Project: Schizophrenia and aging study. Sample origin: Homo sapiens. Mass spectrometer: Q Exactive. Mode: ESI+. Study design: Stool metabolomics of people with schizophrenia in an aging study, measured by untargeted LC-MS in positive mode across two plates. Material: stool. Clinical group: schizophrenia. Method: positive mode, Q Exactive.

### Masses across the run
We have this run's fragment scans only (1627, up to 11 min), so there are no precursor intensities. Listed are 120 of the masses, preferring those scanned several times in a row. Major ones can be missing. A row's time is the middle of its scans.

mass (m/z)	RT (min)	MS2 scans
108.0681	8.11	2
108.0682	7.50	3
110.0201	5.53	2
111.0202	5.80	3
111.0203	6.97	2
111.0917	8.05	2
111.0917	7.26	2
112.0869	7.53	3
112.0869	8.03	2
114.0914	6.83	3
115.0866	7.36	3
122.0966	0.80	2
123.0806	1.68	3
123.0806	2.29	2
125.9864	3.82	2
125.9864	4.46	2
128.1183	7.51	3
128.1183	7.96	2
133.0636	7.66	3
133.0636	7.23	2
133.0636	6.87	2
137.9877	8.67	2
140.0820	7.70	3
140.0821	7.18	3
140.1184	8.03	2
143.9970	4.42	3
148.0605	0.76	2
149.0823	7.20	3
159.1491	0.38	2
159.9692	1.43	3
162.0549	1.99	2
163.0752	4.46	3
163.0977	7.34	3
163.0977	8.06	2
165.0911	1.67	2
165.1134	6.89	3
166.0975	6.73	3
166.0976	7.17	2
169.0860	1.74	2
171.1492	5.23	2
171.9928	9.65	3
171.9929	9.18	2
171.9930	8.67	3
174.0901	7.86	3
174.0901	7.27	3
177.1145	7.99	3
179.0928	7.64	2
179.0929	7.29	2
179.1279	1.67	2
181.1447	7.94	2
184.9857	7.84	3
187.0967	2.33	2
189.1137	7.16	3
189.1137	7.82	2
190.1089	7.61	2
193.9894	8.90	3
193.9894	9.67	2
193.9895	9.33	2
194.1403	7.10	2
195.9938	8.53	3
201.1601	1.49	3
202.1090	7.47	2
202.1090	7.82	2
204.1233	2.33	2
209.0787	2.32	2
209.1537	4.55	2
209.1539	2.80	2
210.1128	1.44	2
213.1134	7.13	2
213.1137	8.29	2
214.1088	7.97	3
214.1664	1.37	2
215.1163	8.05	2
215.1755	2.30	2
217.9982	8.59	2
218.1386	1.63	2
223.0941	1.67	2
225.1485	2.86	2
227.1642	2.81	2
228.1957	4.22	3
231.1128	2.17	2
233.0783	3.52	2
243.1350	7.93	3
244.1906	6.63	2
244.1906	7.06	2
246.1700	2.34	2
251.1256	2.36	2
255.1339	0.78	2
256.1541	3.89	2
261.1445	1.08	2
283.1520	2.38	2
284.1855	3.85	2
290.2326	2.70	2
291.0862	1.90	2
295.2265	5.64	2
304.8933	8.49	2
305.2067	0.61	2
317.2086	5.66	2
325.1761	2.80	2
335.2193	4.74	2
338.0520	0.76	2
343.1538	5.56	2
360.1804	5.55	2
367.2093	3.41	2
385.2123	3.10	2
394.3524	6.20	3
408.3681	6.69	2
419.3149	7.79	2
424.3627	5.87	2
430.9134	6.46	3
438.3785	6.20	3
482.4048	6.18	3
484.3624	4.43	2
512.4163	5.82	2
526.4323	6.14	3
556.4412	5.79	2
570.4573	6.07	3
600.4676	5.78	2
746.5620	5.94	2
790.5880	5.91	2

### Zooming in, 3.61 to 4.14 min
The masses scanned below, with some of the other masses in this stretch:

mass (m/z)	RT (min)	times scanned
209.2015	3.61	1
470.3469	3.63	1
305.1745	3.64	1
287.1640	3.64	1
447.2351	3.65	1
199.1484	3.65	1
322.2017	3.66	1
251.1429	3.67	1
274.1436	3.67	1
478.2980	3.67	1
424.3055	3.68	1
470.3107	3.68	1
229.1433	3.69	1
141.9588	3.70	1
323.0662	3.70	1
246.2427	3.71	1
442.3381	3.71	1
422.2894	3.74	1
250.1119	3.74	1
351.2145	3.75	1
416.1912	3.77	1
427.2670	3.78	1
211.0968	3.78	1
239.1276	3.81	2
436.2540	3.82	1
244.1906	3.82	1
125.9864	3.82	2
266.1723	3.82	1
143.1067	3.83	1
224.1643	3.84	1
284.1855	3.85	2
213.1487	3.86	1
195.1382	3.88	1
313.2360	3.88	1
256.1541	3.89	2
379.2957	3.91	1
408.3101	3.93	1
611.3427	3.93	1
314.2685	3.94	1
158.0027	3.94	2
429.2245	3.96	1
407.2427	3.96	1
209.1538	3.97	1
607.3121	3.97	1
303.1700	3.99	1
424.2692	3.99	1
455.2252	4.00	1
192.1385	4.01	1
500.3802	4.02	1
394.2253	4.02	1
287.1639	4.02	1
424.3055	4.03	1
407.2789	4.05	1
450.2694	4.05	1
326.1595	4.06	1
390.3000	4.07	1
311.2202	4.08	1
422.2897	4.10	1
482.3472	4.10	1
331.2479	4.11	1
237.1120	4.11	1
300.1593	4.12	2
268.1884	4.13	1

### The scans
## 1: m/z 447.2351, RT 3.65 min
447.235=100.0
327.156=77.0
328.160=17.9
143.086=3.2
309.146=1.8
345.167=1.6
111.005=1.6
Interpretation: Tentatively pravastatin, CCC(C)C(=O)OC1CC(O)C=C2C=CC(C)C(CCC(O)CC(O)CC(=O)O)C21 (C23H36O7, [M+Na]+).
Assigned peaks:
- 143.086 = C11H11+
- 327.156 = C18H24NaO4+
- 447.235 = precursor
Candidates for C23H36O7 [M+Na]+, with the chance of each:
- pravastatin, CCC(C)C(=O)OC1CC(O)C=C2C=CC(C)C(CCC(O)CC(O)CC(=O)O)C21, p=65%
- CCC(C)C(=O)OC1CC=CC2=CC(O)C(C)C(CCC(O)CC(O)CC(=O)O)C21, p=12%
- CCC(O)CC(O)C(C(=O)O)C1C(C)C=CC2=CC(O)CC(OC(=O)C(C)CC)C21, p=4%
- CCC(C)C(=O)OC1(O)CC(O)C=C2C=CC(C)C(CCCCC(O)CC(=O)O)C21, p=3%
- not listed, p=16%

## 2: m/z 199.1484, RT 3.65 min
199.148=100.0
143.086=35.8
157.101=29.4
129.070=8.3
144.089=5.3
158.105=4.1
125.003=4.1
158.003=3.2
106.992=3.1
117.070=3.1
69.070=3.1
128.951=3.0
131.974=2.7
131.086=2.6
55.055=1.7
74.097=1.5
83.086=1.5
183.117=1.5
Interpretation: Tentative composition C15H19+.
Assigned peaks:
- 55.055 = C4H7+
- 69.070 = C5H9+
- 83.086 = C6H11+
- 117.070 = C9H9+
- 129.070 = C10H9+
- 131.086 = C10H11+
- 143.086 = C11H11+
- 157.101 = C12H13+
- 183.117 = C14H15+
- 199.148 = precursor

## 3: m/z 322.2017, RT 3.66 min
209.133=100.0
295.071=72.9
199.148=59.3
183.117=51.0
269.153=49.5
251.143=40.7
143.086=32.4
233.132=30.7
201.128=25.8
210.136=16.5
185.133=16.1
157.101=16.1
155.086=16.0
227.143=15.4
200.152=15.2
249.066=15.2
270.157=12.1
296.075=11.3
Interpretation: Ion C18H28NO4+, likely [M+NH4]+ of C18H24O4; structure open.
Assigned peaks:
- 143.086 = C11H11+
- 155.086 = C12H11+
- 157.101 = C12H13+
- 185.133 = C14H17+
- 199.148 = C15H19+
- 201.128 = C14H17O+
- 209.133 = C16H17+
- 227.143 = C16H19O+
- 233.132 = C18H17+
- 251.143 = C18H19O+
- 269.153 = C18H21O2+

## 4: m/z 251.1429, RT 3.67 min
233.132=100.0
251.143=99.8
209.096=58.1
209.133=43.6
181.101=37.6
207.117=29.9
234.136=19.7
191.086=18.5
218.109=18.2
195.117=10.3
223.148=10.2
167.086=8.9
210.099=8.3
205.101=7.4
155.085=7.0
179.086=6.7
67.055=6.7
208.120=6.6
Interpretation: The ion is C18H19O+.
Assigned peaks:
- 67.055 = C5H7+
- 155.085 = C12H11+
- 167.086 = C13H11+
- 179.086 = C14H11+
- 181.101 = C14H13+
- 191.086 = C15H11+
- 195.117 = C15H15+
- 205.101 = C16H13+
- 207.117 = C16H15+
- 209.096 = C15H13O+
- 209.133 = C16H17+
- 218.109 = C17H14+•
- 223.148 = C17H19+
- 233.132 = C18H17+
- 251.143 = precursor

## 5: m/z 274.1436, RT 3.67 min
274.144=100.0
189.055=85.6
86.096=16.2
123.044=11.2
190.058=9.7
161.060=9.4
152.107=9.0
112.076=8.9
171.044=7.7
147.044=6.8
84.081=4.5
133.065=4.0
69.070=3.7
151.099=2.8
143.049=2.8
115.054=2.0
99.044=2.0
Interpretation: Tentatively O=C(C=CC=Cc1ccc(O)c(O)c1)N1CCCCC1 (C16H19NO3, [M+H]+). Class: Piperidines.
Assigned peaks:
- 69.070 = C5H9+
- 84.081 = C5H10N+
- 86.096 = C5H12N+
- 112.076 = C6H10NO+
- 123.044 = C7H7O2+
- 133.065 = C9H9O+
- 147.044 = C9H7O2+
- 152.107 = C9H14NO+
- 161.060 = C10H9O2+
- 171.044 = C11H7O2+
- 189.055 = C11H9O3+
- 274.144 = precursor
Candidates for C16H19NO3 [M+H]+, with the chance of each:
- O=C(C=CC=Cc1ccc(O)c(O)c1)N1CCCCC1, p=66%
- not listed, p=34%

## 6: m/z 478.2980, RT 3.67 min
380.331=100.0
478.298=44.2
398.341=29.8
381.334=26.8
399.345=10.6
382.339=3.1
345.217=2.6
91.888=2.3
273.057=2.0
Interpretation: Tentative composition C27H44NO4S+. Class: Steroids and steroid derivatives.
Assigned peaks:
- 380.331 = C27H42N+
- 398.341 = C27H44NO+
- 478.298 = precursor

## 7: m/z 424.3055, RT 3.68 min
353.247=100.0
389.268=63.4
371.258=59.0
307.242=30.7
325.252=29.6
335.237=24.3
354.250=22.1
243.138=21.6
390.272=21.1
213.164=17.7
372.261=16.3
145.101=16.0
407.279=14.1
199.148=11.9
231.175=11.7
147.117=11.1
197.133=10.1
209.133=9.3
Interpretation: [M+NH4]+ of C24H38O5; probably 3-alpha-7-beta-12-keto, CC(CCC(=O)O)C1CCC2C3C(O)CC4CC(O)CCC4(C)C3CC(=O)C12C or a near isomer. Class: Steroids and steroid derivatives.
Assigned peaks:
- 145.101 = C11H13+
- 147.117 = C11H15+
- 197.133 = C15H17+
- 199.148 = C15H19+
- 209.133 = C16H17+
- 213.164 = C16H21+
- 231.175 = C16H23O+
- 307.242 = C23H31+
- 325.252 = C23H33O+
- 335.237 = C24H31O+
- 353.247 = C24H33O2+
- 371.258 = C24H35O3+
- 389.268 = C24H37O4+
- 407.279 = C24H39O5+
Candidates for C24H38O5 [M+NH4]+, with the chance of each:
- 3-alpha-7-beta-12-keto, CC(CCC(=O)O)C1CCC2C3C(O)CC4CC(O)CCC4(C)C3CC(=O)C12C, p=46%
- CC(CCC(=O)O)C1CCC2C3C(=O)C(O)C4CC(O)CCC4(C)C3CCC12C, p=5%
- 3alpha,12beta-Dihydroxy-11-oxo-5beta-cholan-24-oic Acid, CC(CCC(=O)O)C1CCC2C3CCC4CC(O)CCC4(C)C3C(=O)C(O)C12C, p=4%
- CC(CCC(=O)O)C1CCC2C3OC(=O)CC4CC(O)CCC4(C)C3CCC12C, p=3%
- CC(CCC(=O)O)C1CC(=O)C2C3CCC4CC(O)CCC4(C)C3CC(O)C12C, p=3%
- not listed, p=39%

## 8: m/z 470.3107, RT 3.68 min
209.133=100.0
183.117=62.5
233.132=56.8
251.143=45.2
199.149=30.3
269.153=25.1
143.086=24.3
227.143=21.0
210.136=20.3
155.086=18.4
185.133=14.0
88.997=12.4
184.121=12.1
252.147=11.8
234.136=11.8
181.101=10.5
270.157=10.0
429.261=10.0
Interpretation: Ion C25H44NO7+, likely [M+NH4]+ of C25H40O7; structure open.
Assigned peaks:
- 143.086 = C11H11+
- 155.086 = C12H11+
- 181.101 = C14H13+
- 183.117 = C14H15+
- 185.133 = C14H17+
- 199.149 = C15H19+
- 209.133 = C16H17+
- 227.143 = C16H19O+
- 233.132 = C18H17+
- 251.143 = C18H19O+
Candidates for C25H40O7 [M+NH4]+, with the chance of each:
- CCCC(C)(C)C(=O)OC1CC(O)C=C2C=CC(C)C(CCC(O)CC(O)CC(=O)O)C21, p=4%
- CCC(C)C(=O)OC1CC(O)C=C2C=CC(C)C(CCC(CC(O)CC(=O)OC)OC)C21, p=4%
- CCOC(=O)CC(O)CC(O)CCC1C(C)C=CC2=CC(O)CC(OC(=O)C(C)CC)C21 (in silico), p=3%
- not listed, p=89%

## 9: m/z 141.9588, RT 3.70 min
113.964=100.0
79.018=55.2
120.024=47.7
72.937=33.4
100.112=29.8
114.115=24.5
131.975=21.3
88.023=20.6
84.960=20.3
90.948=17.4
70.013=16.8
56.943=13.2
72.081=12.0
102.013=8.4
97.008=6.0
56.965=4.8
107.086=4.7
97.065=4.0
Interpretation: Reads as iron adduct ion (FeC3H4NO2+).

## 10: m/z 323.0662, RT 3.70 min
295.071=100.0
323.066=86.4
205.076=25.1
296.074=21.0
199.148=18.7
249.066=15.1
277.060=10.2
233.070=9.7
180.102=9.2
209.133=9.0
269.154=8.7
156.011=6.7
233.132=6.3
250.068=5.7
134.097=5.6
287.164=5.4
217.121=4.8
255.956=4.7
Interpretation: Ion C17H11N2O5+, likely [M+H]+ of C17H10N2O5; structure open.
Assigned peaks:
- 205.076 = C14H9N2+
- 233.070 = C15H9N2O+
- 249.066 = C15H9N2O2+
- 277.060 = C16H9N2O3+
- 295.071 = C16H11N2O4+
- 323.066 = precursor

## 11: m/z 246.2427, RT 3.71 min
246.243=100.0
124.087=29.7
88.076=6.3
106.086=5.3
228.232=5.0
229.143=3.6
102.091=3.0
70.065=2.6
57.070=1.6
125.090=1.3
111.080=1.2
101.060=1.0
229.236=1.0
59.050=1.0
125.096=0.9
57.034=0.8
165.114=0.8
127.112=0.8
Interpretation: The ion is C14H32NO2+.

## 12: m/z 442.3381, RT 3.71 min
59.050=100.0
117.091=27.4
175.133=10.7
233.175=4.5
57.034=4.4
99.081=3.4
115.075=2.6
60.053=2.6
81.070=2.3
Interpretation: Likely PPG (7), CC(O)COC(C)COC(C)COC(C)COC(C)COC(C)COC(C)CO (C21H44O8, [M+NH4]+). Class: Organooxygen compounds.
Assigned peaks:
- 57.034 = C3H5O+
- 59.050 = C3H7O+
- 117.091 = C6H13O2+
- 175.133 = C9H19O3+
- 233.175 = C12H25O4+
Candidates for C21H44O8 [M+NH4]+, with the chance of each:
- PPG (7), CC(O)COC(C)COC(C)COC(C)COC(C)COC(C)COC(C)CO, p=84%
- CC(O)COCC(C)OCC(C)OCC(C)OCC(C)OCC(C)OCC(C)O, p=3%
- not listed, p=13%

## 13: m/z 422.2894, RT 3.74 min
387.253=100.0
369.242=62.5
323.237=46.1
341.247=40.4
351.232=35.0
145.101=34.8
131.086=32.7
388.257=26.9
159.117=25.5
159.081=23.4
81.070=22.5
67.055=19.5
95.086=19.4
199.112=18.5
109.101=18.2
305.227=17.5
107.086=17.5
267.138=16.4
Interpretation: [M+NH4]+ of C24H36O5; a weak lead is 3a-7,12-diketo-cholanic-acid, CC(CCC(=O)O)C1CCC2C3C(=O)CC4CC(O)CCC4(C)C3CC(=O)C12C or something close to it. Class: Steroids and steroid derivatives.
Assigned peaks:
- 67.055 = C5H7+
- 81.070 = C6H9+
- 95.086 = C7H11+
- 107.086 = C8H11+
- 109.101 = C8H13+
- 131.086 = C10H11+
- 145.101 = C11H13+
- 159.081 = C11H11O+
- 159.117 = C12H15+
- 199.112 = C14H15O+
- 305.227 = C23H29+
- 323.237 = C23H31O+
- 341.247 = C23H33O2+
- 351.232 = C24H31O2+
- 369.242 = C24H33O3+
- 387.253 = C24H35O4+
Candidates for C24H36O5 [M+NH4]+, with the chance of each:
- 3a-7,12-diketo-cholanic-acid, CC(CCC(=O)O)C1CCC2C3C(=O)CC4CC(O)CCC4(C)C3CC(=O)C12C, p=32%
- 3alpha-Hydroxy-1,7-dioxo-5beta-cholan-24-oic Acid, CC(CCC(=O)O)C1CCC2C3C(=O)CC4CC(O)CC(=O)C4(C)C3CCC12C, p=5%
- CC(CCC(=O)O)C1CCC2C3CC(=O)C4CC(=O)CCC4(C)C3CC(O)C12C, p=3%
- not listed, p=60%

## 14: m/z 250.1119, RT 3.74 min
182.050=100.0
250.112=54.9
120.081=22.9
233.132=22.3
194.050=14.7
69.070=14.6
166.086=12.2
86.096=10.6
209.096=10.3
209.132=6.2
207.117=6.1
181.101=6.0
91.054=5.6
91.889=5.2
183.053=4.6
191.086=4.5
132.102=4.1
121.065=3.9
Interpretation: Tentative composition C11H16N5S+.
Assigned peaks:
- 69.070 = C5H9+
- 86.096 = C5H12N+
- 91.054 = C7H7+
- 120.081 = C8H10N+
- 182.050 = C6H8N5S+
- 194.050 = C7H8N5S+
- 250.112 = precursor

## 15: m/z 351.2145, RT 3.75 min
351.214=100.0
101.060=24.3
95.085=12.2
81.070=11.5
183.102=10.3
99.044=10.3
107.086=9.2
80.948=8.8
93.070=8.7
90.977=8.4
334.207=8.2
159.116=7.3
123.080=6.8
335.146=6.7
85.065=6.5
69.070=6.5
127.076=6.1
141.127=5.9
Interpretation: Tentative composition C18H32NaO5+. Another ion of the same compound would help confirm this.
Assigned peaks:
- 69.070 = C5H9+
- 81.070 = C6H9+
- 85.065 = C5H9O+
- 93.070 = C7H9+
- 95.085 = C7H11+
- 99.044 = C5H7O2+
- 101.060 = C5H9O2+
- 107.086 = C8H11+
- 123.080 = C8H11O+
- 127.076 = C7H11O2+
- 141.127 = C9H17O+
- 159.116 = C12H15+
- 183.102 = C10H15O3+
- 351.214 = precursor

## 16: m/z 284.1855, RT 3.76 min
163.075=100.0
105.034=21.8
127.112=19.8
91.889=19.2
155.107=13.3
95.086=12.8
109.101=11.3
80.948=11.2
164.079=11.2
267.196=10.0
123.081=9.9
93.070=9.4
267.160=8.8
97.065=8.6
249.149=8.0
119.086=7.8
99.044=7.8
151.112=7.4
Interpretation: Tentative composition C15H26NO4+. Much of the strong signal is not assigned to this ion.

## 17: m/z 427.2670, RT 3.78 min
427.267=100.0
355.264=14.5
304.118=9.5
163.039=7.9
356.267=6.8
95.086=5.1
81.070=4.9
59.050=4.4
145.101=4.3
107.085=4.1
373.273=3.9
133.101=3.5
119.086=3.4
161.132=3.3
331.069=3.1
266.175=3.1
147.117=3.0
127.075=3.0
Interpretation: The ion is C21H40NaO7+. Class: Fatty Acyls. Another ion of the same compound would help confirm this.
Assigned peaks:
- 59.050 = C3H7O+
- 81.070 = C6H9+
- 95.086 = C7H11+
- 107.085 = C8H11+
- 119.086 = C9H11+
- 127.075 = C7H11O2+
- 133.101 = C10H13+
- 145.101 = C11H13+
- 147.117 = C11H15+
- 161.132 = C12H17+
- 163.039 = C9H7O3+
- 427.267 = precursor

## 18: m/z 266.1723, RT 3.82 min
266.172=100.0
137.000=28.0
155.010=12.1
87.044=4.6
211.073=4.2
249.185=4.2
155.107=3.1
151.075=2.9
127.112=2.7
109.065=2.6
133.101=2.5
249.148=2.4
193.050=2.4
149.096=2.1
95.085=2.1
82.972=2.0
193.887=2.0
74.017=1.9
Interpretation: Tentative composition C13H25NNaO3+. This scan alone may not settle the call.

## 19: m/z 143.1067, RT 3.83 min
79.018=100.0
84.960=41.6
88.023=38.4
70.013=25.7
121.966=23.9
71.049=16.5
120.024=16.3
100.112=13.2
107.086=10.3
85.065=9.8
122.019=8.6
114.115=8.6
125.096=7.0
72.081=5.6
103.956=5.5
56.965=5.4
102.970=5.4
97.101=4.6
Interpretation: The ion is C8H15O2+. This scan alone may not settle the call. Much of the strong signal is not assigned to this ion.

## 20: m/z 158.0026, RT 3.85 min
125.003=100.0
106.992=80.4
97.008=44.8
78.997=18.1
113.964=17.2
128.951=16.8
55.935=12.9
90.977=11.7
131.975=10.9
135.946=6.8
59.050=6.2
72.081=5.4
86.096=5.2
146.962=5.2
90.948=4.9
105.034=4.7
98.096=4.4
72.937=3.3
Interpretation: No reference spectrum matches. Formula: undetermined.

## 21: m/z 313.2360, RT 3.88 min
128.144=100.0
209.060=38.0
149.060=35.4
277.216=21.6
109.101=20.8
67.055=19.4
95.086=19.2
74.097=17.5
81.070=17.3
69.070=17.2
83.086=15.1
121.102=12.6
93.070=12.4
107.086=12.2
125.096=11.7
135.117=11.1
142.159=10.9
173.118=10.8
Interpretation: Ion C18H33O4+, likely [M+H]+ of C18H32O4; structure open.
Assigned peaks:
- 67.055 = C5H7+
- 69.070 = C5H9+
- 81.070 = C6H9+
- 83.086 = C6H11+
- 93.070 = C7H9+
- 95.086 = C7H11+
- 107.086 = C8H11+
- 109.101 = C8H13+
- 121.102 = C9H13+
- 125.096 = C8H13O+
- 135.117 = C10H15+
- 149.060 = C9H9O2+
- 173.118 = C9H17O3+
- 277.216 = C18H29O2+

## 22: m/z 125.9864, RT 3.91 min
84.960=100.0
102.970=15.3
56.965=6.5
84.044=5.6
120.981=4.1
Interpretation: Reads as calcium adduct ion (CaC3H4NO2+).

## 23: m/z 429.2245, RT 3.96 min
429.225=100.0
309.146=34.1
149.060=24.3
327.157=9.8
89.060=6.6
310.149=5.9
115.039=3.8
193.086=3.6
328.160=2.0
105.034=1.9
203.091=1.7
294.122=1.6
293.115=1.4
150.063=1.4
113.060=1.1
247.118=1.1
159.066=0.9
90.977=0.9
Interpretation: Ion C23H34NaO6+, likely [M+Na]+ of C23H34O6; structure open. Another ion of the same compound would help confirm this.
Assigned peaks:
- 105.034 = C7H5O+
- 115.039 = C5H7O3+
- 149.060 = C9H9O2+
- 193.086 = C11H13O3+
- 203.091 = C9H15O5+
- 309.146 = C18H22NaO3+
- 327.157 = C18H24NaO4+
- 429.225 = precursor

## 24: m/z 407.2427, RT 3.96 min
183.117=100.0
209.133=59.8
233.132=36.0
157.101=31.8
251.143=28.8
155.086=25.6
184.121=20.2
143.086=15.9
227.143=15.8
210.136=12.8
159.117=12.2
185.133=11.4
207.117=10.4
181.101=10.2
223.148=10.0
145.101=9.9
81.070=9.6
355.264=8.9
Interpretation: Comes out with scan 23, and the two masses fit one molecule, C23H34O6, as [M+Na]+ there and [M+H]+ here. That would make the ion C23H35O6+.
Assigned peaks:
- 143.086 = C11H11+
- 145.101 = C11H13+
- 155.086 = C12H11+
- 157.101 = C12H13+
- 159.117 = C12H15+
- 181.101 = C14H13+
- 183.117 = C14H15+
- 185.133 = C14H17+
- 207.117 = C16H15+
- 209.133 = C16H17+
- 223.148 = C17H19+
- 227.143 = C16H19O+

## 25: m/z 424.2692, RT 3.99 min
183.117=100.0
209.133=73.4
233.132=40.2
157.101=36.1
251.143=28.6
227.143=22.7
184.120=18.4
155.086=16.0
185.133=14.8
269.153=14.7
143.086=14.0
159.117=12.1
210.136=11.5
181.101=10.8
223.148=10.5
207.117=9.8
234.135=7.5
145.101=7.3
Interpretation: Appears at about the same time as scan 23, and together they fit one molecule, C23H34O6, as [M+Na]+ there and [M+NH4]+ here. [M+NH4]+ of C23H34O6; a weak lead is pravastatin lactone, CCC(C)C(=O)OC1CC(O)C=C2C=CC(C)C(CCC3CC(O)CC(=O)O3)C21 or something close to it.
Assigned peaks:
- 143.086 = C11H11+
- 145.101 = C11H13+
- 155.086 = C12H11+
- 157.101 = C12H13+
- 159.117 = C12H15+
- 181.101 = C14H13+
- 183.117 = C14H15+
- 185.133 = C14H17+
- 207.117 = C16H15+
- 209.133 = C16H17+
- 223.148 = C17H19+
- 227.143 = C16H19O+
- 233.132 = C18H17+
Candidates for C23H34O6 [M+NH4]+, with the chance of each:
- pravastatin lactone, CCC(C)C(=O)OC1CC(O)C=C2C=CC(C)C(CCC3CC(O)CC(=O)O3)C21, p=11%
- CC(C)CC(=O)OC1CC(O)C=C2C=CC(C)C(CCC3CC(O)CC(=O)O3)C21, p=6%
- CCC(C)C(=O)OC1CC(O)C=C2C=CC(C)C(CCC(O)CC=CC(=O)O)C21, p=3%
- CCC(C)C(=O)OC1CC=CC2=CC(O)C(C)C(CCC3CC(O)CC(=O)O3)C21, p=3%
- not listed, p=77%

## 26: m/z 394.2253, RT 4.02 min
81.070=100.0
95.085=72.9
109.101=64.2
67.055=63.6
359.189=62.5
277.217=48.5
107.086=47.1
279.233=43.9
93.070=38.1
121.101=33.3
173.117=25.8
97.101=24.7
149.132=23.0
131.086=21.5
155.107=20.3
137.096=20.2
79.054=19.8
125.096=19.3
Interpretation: Ion C18H36NO6S+, likely [M+NH4]+ of C18H32O6S; structure open.
Assigned peaks:
- 67.055 = C5H7+
- 79.054 = C6H7+
- 81.070 = C6H9+
- 93.070 = C7H9+
- 95.085 = C7H11+
- 97.101 = C7H13+
- 107.086 = C8H11+
- 109.101 = C8H13+
- 121.101 = C9H13+
- 125.096 = C8H13O+
- 131.086 = C10H11+
- 137.096 = C9H13O+
- 149.132 = C11H17+
- 155.107 = C9H15O2+
- 173.117 = C9H17O3+
- 359.189 = C18H31O5S+

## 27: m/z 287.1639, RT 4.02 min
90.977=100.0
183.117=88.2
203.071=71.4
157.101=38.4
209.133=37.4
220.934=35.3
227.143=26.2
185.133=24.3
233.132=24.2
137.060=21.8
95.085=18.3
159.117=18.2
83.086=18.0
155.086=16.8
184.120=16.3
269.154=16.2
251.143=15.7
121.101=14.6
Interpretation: Tentative composition C18H23O3+.
Assigned peaks:
- 83.086 = C6H11+
- 95.085 = C7H11+
- 121.101 = C9H13+
- 137.060 = C8H9O2+
- 155.086 = C12H11+
- 157.101 = C12H13+
- 159.117 = C12H15+
- 183.117 = C14H15+
- 185.133 = C14H17+
- 203.071 = C12H11O3+
- 209.133 = C16H17+
- 227.143 = C16H19O+
- 233.132 = C18H17+
- 251.143 = C18H19O+
- 269.154 = C18H21O2+
Candidates for C18H22O3 [M+H]+, with the chance of each:
- COc1cc(C=CC=CC(=O)CCC=C(C)C)ccc1O, p=22%
- not listed, p=78%

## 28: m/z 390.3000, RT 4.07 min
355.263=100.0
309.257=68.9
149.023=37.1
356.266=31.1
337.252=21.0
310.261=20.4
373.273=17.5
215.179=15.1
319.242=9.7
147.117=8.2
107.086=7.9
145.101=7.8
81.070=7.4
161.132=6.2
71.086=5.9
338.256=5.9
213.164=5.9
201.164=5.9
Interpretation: The ion is C24H40NO3+. Class: Steroids and steroid derivatives.
Assigned peaks:
- 71.086 = C5H11+
- 81.070 = C6H9+
- 107.086 = C8H11+
- 145.101 = C11H13+
- 147.117 = C11H15+
- 149.023 = C8H5O3+
- 161.132 = C12H17+
- 201.164 = C15H21+
- 213.164 = C16H21+
- 215.179 = C16H23+
- 309.257 = C23H33+
- 319.242 = C24H31+
- 337.252 = C24H33O+
- 355.263 = C24H35O2+
- 373.273 = C24H37O3+

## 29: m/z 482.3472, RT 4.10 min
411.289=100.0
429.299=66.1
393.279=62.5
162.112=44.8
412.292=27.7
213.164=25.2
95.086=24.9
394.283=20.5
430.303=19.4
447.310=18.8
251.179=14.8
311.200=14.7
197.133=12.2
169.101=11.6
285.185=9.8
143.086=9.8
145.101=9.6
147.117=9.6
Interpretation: The ion is C27H48NO6+. Class: Steroids and steroid derivatives.
Assigned peaks:
- 95.086 = C7H11+
- 143.086 = C11H11+
- 145.101 = C11H13+
- 147.117 = C11H15+
- 162.112 = C7H16NO3+
- 169.101 = C13H13+
- 197.133 = C15H17+
- 213.164 = C16H21+
- 251.179 = C19H23+
- 393.279 = C27H37O2+
- 411.289 = C27H39O3+
- 429.299 = C27H41O4+
- 447.310 = C27H43O5+

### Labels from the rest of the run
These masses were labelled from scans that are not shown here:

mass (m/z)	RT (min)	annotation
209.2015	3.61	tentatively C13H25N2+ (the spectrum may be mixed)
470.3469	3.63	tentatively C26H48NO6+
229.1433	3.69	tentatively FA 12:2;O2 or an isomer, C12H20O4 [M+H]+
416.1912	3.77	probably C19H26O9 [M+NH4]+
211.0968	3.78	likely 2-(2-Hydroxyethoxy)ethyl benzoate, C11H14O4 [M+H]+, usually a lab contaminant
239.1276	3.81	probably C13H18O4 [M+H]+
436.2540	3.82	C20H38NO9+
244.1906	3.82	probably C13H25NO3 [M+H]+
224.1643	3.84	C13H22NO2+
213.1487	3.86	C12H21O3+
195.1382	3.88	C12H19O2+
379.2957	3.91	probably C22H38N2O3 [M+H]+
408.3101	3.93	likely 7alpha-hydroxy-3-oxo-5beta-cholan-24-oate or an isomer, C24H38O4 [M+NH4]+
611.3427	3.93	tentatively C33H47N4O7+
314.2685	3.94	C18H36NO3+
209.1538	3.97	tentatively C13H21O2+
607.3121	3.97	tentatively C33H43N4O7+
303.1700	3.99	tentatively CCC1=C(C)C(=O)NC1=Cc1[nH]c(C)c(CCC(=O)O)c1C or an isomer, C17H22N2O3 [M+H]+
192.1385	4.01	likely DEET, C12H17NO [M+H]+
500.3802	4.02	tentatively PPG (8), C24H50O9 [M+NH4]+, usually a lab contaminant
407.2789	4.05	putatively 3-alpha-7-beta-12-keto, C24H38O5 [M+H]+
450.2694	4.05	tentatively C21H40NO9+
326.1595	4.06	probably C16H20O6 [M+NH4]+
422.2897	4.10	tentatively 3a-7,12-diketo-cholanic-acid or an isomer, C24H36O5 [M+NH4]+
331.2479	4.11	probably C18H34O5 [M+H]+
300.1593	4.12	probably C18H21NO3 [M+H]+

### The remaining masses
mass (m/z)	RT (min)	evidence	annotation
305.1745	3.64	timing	probably [M+H]+ of the molecule that gives 322.2017 (C18H24O4)
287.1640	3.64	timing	probably [M+H-H2O]+ of the molecule that gives 322.2017 (C18H24O4)
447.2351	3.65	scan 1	tentatively pravastatin, C23H36O7 [M+Na]+
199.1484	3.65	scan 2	tentatively C15H19+
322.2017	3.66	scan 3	probably C18H24O4 [M+NH4]+
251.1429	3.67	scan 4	C18H19O+
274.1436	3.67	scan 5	tentatively O=C(C=CC=Cc1ccc(O)c(O)c1)N1CCCCC1, C16H19NO3 [M+H]+
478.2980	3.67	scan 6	tentatively C27H44NO4S+
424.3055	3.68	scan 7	likely 3-alpha-7-beta-12-keto or an isomer, C24H38O5 [M+NH4]+
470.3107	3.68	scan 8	probably C25H40O7 [M+NH4]+
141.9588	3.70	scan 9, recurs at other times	probably an iron adduct ion (perhaps background, or a peak's tail)
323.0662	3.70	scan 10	probably C17H10N2O5 [M+H]+
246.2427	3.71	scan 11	probably C14H32NO2+
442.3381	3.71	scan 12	likely PPG (7), C21H44O8 [M+NH4]+, usually a lab contaminant
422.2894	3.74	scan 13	tentatively 3a-7,12-diketo-cholanic-acid or an isomer, C24H36O5 [M+NH4]+
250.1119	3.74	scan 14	tentatively C11H16N5S+
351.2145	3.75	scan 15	tentatively C18H32NaO5+
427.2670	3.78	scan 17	probably C21H40NaO7+
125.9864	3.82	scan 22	probably a calcium adduct ion
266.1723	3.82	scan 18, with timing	probably [M+Na]+ of the molecule that gives 244.1906 (C13H25NO3)
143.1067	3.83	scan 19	probably C8H15O2+ (the spectrum may be mixed)
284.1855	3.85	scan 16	tentatively C15H26NO4+ (the spectrum may be mixed)
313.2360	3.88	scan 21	probably C18H32O4 [M+H]+
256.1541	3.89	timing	probably [M+NH4]+ of the molecule that gives 239.1276 (C13H18O4)
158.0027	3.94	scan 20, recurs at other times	unlabelled (perhaps background, or a peak's tail)
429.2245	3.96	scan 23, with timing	probably [M+Na]+ of the molecule that gives 424.2692 (tentatively pravastatin lactone or an isomer)
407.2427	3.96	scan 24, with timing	probably [M+H]+ of the molecule that gives 424.2692 (tentatively pravastatin lactone or an isomer)
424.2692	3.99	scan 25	tentatively pravastatin lactone or an isomer, C23H34O6 [M+NH4]+
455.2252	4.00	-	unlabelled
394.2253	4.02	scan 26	probably C18H32O6S [M+NH4]+
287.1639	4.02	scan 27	tentatively C18H23O3+
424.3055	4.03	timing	probably [M+NH4]+ of the molecule that gives 407.2789 (putatively 3-alpha-7-beta-12-keto)
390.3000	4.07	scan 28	C24H40NO3+
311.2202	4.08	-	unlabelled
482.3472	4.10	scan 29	C27H48NO6+
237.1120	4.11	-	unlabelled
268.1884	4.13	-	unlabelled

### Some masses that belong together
- At 3.66 min, 3 masses probably come from one molecule, C18H24O4: 322.2017 [M+NH4]+, 305.1745 [M+H]+ and 287.1640 [M+H-H2O]+.
- At 3.81 min, 2 masses probably come from one molecule, C13H18O4: 239.1276 [M+H]+ and 256.1541 [M+NH4]+.
- At 3.82 min, 2 masses probably come from one molecule, C13H25NO3: 244.1906 [M+H]+ and 266.1723 [M+Na]+.
- At 3.99 min, 3 masses probably come from one molecule, tentatively pravastatin lactone or an isomer (C23H34O6): 424.2692 [M+NH4]+, 407.2427 [M+H]+ and 429.2245 [M+Na]+.
- At 4.05 min, 2 masses probably come from one molecule, putatively 3-alpha-7-beta-12-keto (C24H38O5): 407.2789 [M+H]+ and 424.3055 [M+NH4]+.